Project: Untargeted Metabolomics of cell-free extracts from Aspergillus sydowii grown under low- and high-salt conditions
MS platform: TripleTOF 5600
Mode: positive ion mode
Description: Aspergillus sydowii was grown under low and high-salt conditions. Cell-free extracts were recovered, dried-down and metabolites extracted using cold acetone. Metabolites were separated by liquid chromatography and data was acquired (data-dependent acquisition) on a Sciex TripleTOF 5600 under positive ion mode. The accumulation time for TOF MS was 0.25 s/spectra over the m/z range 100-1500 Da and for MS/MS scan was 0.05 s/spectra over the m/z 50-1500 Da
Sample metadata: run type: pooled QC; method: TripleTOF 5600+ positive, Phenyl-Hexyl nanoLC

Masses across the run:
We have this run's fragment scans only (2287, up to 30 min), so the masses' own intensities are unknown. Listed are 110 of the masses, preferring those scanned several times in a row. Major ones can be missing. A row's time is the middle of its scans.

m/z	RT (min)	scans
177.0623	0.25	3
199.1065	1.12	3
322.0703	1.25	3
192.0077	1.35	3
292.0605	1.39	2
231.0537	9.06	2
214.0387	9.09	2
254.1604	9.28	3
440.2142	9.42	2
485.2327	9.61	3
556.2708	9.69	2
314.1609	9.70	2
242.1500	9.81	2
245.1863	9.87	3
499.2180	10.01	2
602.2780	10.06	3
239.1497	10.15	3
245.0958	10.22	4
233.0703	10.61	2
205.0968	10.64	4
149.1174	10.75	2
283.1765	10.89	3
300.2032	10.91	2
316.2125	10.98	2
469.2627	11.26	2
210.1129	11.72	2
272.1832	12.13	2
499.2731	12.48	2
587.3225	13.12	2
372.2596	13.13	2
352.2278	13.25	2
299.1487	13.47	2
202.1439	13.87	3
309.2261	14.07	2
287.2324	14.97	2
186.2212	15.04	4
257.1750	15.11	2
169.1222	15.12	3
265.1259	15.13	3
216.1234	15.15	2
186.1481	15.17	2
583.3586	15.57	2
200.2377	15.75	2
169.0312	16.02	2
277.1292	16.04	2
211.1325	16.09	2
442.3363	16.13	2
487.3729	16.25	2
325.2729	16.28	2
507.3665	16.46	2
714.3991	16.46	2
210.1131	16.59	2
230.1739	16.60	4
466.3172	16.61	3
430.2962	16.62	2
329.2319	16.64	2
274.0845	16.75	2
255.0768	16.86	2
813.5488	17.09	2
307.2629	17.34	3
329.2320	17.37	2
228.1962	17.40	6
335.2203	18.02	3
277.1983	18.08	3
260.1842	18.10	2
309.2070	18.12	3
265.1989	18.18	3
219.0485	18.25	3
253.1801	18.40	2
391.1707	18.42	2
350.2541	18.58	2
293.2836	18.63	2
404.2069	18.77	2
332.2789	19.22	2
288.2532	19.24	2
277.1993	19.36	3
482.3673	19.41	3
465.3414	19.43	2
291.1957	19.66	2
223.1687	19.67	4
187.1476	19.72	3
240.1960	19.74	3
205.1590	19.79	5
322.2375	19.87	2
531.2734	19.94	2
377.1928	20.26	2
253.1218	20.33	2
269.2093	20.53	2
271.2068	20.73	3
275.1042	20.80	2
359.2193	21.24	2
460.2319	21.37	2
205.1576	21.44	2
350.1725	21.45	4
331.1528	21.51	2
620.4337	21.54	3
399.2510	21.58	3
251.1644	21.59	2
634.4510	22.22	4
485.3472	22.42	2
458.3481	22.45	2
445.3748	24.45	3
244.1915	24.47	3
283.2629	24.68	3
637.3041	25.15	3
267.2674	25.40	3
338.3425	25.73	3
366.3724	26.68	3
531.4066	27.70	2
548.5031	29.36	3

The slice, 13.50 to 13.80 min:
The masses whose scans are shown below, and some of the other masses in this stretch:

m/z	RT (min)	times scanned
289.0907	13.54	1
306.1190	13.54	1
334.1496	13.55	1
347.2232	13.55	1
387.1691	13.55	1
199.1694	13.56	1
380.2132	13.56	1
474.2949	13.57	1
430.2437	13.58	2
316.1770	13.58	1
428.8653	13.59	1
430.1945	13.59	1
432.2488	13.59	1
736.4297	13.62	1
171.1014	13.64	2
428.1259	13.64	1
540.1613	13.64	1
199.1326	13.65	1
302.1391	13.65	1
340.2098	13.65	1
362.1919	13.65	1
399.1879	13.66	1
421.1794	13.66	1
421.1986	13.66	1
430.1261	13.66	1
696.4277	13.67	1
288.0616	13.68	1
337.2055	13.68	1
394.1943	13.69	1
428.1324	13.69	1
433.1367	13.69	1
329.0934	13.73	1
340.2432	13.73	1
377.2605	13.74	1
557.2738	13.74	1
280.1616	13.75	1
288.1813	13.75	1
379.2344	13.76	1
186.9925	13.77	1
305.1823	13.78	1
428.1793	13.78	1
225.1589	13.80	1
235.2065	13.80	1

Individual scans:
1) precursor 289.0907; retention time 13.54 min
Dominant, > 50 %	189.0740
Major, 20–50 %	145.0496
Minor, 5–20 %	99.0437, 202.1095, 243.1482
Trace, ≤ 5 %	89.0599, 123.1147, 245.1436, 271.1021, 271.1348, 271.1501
Ion formula probably C12H17O8+. Another ion of the same compound would help confirm this.

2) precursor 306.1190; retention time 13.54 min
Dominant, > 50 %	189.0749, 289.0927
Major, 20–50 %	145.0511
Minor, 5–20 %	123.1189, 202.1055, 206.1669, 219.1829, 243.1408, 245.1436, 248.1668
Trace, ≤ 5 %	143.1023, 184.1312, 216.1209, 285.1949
Precursor loses NH3 to 289.0927. Fragments with one fitting formula: 123.1189 C9H15+.

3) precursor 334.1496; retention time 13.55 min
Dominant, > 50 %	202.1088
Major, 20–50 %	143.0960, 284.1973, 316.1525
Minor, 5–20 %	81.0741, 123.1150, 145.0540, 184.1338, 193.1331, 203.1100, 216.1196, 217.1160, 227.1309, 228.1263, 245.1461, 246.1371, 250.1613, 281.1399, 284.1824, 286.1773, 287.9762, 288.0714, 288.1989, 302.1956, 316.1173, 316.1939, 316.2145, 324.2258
Precursor loses C5H8O4 to 202.1088, C2H8NO4P to 193.1331.

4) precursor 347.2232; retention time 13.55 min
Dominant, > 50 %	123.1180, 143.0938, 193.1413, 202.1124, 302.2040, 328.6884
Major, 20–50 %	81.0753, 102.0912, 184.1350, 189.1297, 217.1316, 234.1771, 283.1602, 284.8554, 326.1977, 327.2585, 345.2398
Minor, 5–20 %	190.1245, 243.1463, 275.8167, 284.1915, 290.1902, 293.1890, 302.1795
Precursor loses CH3NO to 302.2040. Fragments with one fitting formula: 123.1180 C9H15+.

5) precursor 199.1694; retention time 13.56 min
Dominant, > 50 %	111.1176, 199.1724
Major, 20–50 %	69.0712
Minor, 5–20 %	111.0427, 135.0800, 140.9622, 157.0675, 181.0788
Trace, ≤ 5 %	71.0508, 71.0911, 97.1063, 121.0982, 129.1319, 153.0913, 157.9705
Fragments with one fitting formula: 111.1176 C8H15+, 69.0712 C5H9+. Tentative formulas, best first: C12H23O2+, score 0.42.

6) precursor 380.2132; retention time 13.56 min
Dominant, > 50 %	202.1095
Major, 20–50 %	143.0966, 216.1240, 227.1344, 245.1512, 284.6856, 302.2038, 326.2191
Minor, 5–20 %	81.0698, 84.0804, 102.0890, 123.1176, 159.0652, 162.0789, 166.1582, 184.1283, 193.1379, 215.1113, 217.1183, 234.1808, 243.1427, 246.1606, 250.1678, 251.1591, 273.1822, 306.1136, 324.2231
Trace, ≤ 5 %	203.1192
Fragments with one fitting formula: 123.1176 C9H15+, 84.0804 C5H10N+. Often a marker: 84.0804 (lysine or pipecolate immonium); isomers are possible.

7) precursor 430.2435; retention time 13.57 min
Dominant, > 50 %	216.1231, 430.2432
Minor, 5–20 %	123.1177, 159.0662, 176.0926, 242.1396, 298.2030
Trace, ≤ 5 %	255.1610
Likely COC(=O)CCC(=O)OCCN1C(C)(C)CC(OC(=O)CCC(=O)OC)CC1(C)C (C21H35NO8, [M+H]+).
Assigned peaks:
- m/z 123.1177 C9H15+
- m/z 159.0662 C7H11O4+ (piece *CCOC(=O)CCC(=O)OC)
- m/z 176.0926 C7H14NO4+
- m/z 216.1231 C10H18NO4+
- m/z 242.1396 C12H20NO4+
- m/z 298.2030 C16H28NO4+
- m/z 430.2432 precursor
Ranked candidates for C21H35NO8 [M+H]+:
- COC(=O)CCC(=O)OCCN1C(C)(C)CC(OC(=O)CCC(=O)OC)CC1(C)C (0.76)
- other (0.24)

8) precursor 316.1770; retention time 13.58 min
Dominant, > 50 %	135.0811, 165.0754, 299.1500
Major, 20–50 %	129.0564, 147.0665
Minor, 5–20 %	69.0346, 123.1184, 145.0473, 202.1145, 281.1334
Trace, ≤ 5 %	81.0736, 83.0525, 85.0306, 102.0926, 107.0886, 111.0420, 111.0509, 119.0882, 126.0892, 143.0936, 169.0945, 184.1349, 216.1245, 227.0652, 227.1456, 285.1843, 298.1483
Likely formula C15H22O6 ([M+NH4]+, ion C15H26NO6+).
Assigned peaks:
- m/z 69.0346 C4H5O+
- m/z 123.1184 C9H15+
- m/z 129.0564 C6H9O3+
- m/z 135.0811 C9H11O+
- m/z 147.0665 C6H11O4+
- m/z 165.0754 C6H13O5+
- m/z 216.1245 C10H18NO4+
- m/z 299.1500 C15H23O6+ loss of NH3
Ranked candidates for C15H22O6 [M+NH4]+:
- Cc1ccc(C2OC(CO)C(O)C(C(O)CO)O2)cc1C (0.18)
- Cc1ccc(C2OCC(O)C(C(O)C(O)CO)O2)c(C)c1 (0.05)
- other (0.77)

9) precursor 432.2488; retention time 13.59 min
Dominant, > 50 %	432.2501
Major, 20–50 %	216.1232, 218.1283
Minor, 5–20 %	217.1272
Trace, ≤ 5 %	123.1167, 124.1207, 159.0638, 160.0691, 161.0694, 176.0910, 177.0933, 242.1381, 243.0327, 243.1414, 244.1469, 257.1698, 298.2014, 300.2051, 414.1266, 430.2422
Ion formula probably C21H36NO8+. The selected precursor is its M+2 isotope peak.

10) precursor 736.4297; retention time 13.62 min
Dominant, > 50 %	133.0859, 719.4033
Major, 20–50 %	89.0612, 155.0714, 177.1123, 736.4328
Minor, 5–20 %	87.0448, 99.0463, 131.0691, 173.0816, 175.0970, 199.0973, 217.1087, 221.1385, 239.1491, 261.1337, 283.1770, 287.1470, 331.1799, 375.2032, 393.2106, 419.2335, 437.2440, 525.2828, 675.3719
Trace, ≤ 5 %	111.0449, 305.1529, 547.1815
Ion formula probably C32H66NO17+.
Assigned peaks:
- m/z 87.0448 C4H7O2+
- m/z 89.0612 C4H9O2+
- m/z 111.0449 C6H7O2+
- m/z 133.0859 C6H13O3+
- m/z 155.0714 C8H11O3+
- m/z 173.0816 C8H13O4+
- m/z 175.0970 C8H15O4+
- m/z 177.1123 C8H17O4+
- m/z 199.0973 C10H15O4+
- m/z 217.1087 C10H17O5+
- m/z 221.1385 C10H21O5+
- m/z 239.1491 C10H23O6+
- m/z 261.1337 C12H21O6+
- m/z 283.1770 C12H27O7+
- m/z 287.1470 C21H19O+
- m/z 305.1529 C21H21O2+
- m/z 375.2032 C18H31O8+
- m/z 719.4033 C32H63O17+ loss of NH3
- m/z 736.4328 precursor

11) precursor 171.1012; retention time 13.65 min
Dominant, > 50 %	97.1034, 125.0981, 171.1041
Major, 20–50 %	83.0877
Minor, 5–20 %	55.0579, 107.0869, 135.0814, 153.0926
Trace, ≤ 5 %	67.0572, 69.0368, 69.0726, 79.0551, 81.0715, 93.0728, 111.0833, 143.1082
Ion formula C9H15O3+; adduct and structure open. This scan alone may not settle the call.
Assigned peaks:
- m/z 81.0715 C6H9+ loss of C3H6O3
- m/z 107.0869 C8H11+ loss of CH2O2 + H2O
- m/z 125.0981 C8H13O+ loss of CH2O2
- m/z 135.0814 C9H11O+ loss of 2 H2O
- m/z 143.1082 C8H15O2+ loss of CO
- m/z 153.0926 C9H13O2+ loss of H2O
- m/z 171.1041 precursor

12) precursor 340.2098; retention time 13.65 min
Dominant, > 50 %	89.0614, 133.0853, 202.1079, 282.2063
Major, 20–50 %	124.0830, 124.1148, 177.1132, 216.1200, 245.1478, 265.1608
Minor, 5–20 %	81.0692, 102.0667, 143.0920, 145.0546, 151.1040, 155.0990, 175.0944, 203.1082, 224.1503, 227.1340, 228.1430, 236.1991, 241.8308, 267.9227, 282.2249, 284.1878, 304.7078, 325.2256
Fragments with one fitting formula: 143.0920 C5H11N4O+, 89.0614 C4H9O2+. Often a marker: 89.0614 (polyethylene glycol unit); isomers are possible.

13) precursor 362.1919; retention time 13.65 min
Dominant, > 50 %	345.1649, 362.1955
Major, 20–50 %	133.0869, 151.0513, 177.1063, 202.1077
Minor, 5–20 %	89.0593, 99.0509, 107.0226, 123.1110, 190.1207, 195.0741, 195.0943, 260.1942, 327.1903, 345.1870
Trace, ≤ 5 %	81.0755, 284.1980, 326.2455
Precursor loses NH3 to 345.1649. Fragments with one fitting formula: 89.0593 C4H9O2+.

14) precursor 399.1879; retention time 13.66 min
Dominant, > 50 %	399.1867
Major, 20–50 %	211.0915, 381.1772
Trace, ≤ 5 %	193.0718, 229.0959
Precursor loses H2O to 381.1772. Tentative formulas, best first: C17H27N4O7+, score 0.26; C23H25F2N2O2+, score 0.23.

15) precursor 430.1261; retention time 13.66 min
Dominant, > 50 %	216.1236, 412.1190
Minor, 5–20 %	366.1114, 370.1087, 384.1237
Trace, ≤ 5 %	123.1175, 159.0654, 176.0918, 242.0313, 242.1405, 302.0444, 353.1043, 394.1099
Precursor loses H2O to 412.1190. Tentative formulas, best first: C19H25ClNO8+, score 0.35; C18H25NO9P+, score 0.31; C17H24N3O8S+, score 0.20.

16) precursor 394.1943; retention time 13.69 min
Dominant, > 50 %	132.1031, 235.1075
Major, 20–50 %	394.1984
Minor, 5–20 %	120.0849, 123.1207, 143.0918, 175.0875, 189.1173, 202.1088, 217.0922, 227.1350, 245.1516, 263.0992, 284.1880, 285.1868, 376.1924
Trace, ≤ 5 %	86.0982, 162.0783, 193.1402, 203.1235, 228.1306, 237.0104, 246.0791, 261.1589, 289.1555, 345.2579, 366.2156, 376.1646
Likely formula C19H27N3O6 ([M+H]+, ion C19H28N3O6+). Likely class: Polypeptides.
Assigned peaks:
- m/z 86.0982 C5H12N+
- m/z 132.1031 C6H14NO2+
- m/z 175.0875 C10H11N2O+
- m/z 202.1088 C9H16NO4+
- m/z 235.1075 C12H15N2O3+
- m/z 245.1516 C11H21N2O4+
- m/z 284.1880 C15H26NO4+
- m/z 394.1984 precursor
Ranked candidates for C19H27N3O6 [M+H]+:
- Asp-Phe-Leu, CC(C)CC(NC(=O)C(Cc1ccccc1)NC(=O)C(N)CC(=O)O)C(=O)O (0.06)
- Asp-Phe-Ile, CCC(C)C(NC(=O)C(Cc1ccccc1)NC(=O)C(N)CC(=O)O)C(=O)O (0.06)
- other (0.88)

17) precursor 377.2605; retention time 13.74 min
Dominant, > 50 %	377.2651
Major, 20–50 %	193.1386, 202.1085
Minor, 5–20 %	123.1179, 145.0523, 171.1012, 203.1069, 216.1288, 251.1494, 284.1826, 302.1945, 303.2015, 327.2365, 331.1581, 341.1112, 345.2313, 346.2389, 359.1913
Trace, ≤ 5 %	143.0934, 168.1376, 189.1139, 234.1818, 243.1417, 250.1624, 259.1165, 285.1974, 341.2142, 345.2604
Fragments with one fitting formula: 123.1179 C9H15+.

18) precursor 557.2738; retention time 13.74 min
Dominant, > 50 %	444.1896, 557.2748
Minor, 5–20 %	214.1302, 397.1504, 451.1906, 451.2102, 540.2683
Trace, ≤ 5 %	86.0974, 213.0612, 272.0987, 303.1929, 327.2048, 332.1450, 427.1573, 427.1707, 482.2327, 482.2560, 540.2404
Ion formula probably C24H41N6O7S+. Likely class: Carboxylic acids and derivatives.
Assigned peaks:
- m/z 214.1302 C8H16N5O2+
- m/z 444.1896 C18H30N5O6S+
- m/z 451.1906 C22H31N2O6S+
- m/z 557.2748 precursor

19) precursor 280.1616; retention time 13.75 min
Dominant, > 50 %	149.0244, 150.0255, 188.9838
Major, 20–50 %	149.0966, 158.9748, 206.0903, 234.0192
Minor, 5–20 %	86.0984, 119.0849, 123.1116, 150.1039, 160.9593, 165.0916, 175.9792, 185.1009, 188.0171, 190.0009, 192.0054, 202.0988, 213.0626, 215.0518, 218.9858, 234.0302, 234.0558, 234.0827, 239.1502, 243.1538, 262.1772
Fragments with one fitting formula: 86.0984 C5H12N+.

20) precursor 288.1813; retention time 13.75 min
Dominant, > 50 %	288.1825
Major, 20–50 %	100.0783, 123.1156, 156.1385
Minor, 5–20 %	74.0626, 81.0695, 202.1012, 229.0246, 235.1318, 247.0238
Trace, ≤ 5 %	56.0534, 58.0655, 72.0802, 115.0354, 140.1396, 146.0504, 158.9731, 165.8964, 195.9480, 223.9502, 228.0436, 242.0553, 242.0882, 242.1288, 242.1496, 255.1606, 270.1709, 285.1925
Ion formula C14H26NO5+; adduct and structure open. This scan alone may not settle the call.

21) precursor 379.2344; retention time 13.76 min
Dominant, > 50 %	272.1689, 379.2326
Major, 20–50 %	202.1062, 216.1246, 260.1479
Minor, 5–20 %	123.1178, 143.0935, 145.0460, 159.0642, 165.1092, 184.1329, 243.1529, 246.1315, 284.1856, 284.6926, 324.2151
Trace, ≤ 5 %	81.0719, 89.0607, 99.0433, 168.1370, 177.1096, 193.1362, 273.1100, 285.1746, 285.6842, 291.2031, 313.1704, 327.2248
Fragments with one fitting formula: 123.1178 C9H15+, 89.0607 C4H9O2+.

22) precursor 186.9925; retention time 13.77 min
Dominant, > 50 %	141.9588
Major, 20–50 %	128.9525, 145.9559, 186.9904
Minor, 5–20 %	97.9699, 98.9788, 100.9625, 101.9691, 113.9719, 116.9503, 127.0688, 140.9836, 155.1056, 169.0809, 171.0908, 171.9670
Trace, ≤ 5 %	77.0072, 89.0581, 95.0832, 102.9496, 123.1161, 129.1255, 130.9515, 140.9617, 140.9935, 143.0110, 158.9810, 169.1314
Reads as inorganic or metal-containing ion.

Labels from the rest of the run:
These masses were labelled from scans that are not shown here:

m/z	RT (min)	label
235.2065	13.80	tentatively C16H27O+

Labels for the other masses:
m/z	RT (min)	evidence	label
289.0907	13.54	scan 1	tentatively C12H17O8+
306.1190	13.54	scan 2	no label
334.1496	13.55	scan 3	no label
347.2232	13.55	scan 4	no label
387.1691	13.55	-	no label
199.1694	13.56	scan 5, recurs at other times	no label (perhaps background, or a peak's tail)
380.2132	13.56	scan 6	no label
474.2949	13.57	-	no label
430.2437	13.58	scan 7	likely COC(=O)CCC(=O)OCCN1C(C)(C)CC(OC(=O)CCC(=O)OC)CC1(C)C, C21H35NO8 [M+H]+, usually a lab contaminant
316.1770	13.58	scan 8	probably C15H22O6 [M+NH4]+
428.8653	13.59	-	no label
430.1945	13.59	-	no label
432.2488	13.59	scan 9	perhaps an isotope peak of C21H36NO8+
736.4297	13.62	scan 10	tentatively C32H66NO17+
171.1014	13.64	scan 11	probably C9H15O3+
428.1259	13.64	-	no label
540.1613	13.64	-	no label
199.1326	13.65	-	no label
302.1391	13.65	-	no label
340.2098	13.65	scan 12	no label
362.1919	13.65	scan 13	no label
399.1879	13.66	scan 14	no label
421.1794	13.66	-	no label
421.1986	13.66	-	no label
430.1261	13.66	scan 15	no label
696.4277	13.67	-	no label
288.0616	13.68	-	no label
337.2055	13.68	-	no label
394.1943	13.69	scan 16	probably C19H27N3O6 [M+H]+
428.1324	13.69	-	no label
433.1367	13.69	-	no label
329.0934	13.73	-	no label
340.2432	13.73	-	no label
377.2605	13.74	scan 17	no label
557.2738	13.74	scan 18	tentatively C24H41N6O7S+
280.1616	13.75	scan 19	no label
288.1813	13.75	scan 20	probably C14H26NO5+
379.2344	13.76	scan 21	no label
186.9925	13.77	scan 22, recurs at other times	probably an inorganic or metal-containing ion (perhaps background, or a peak's tail)
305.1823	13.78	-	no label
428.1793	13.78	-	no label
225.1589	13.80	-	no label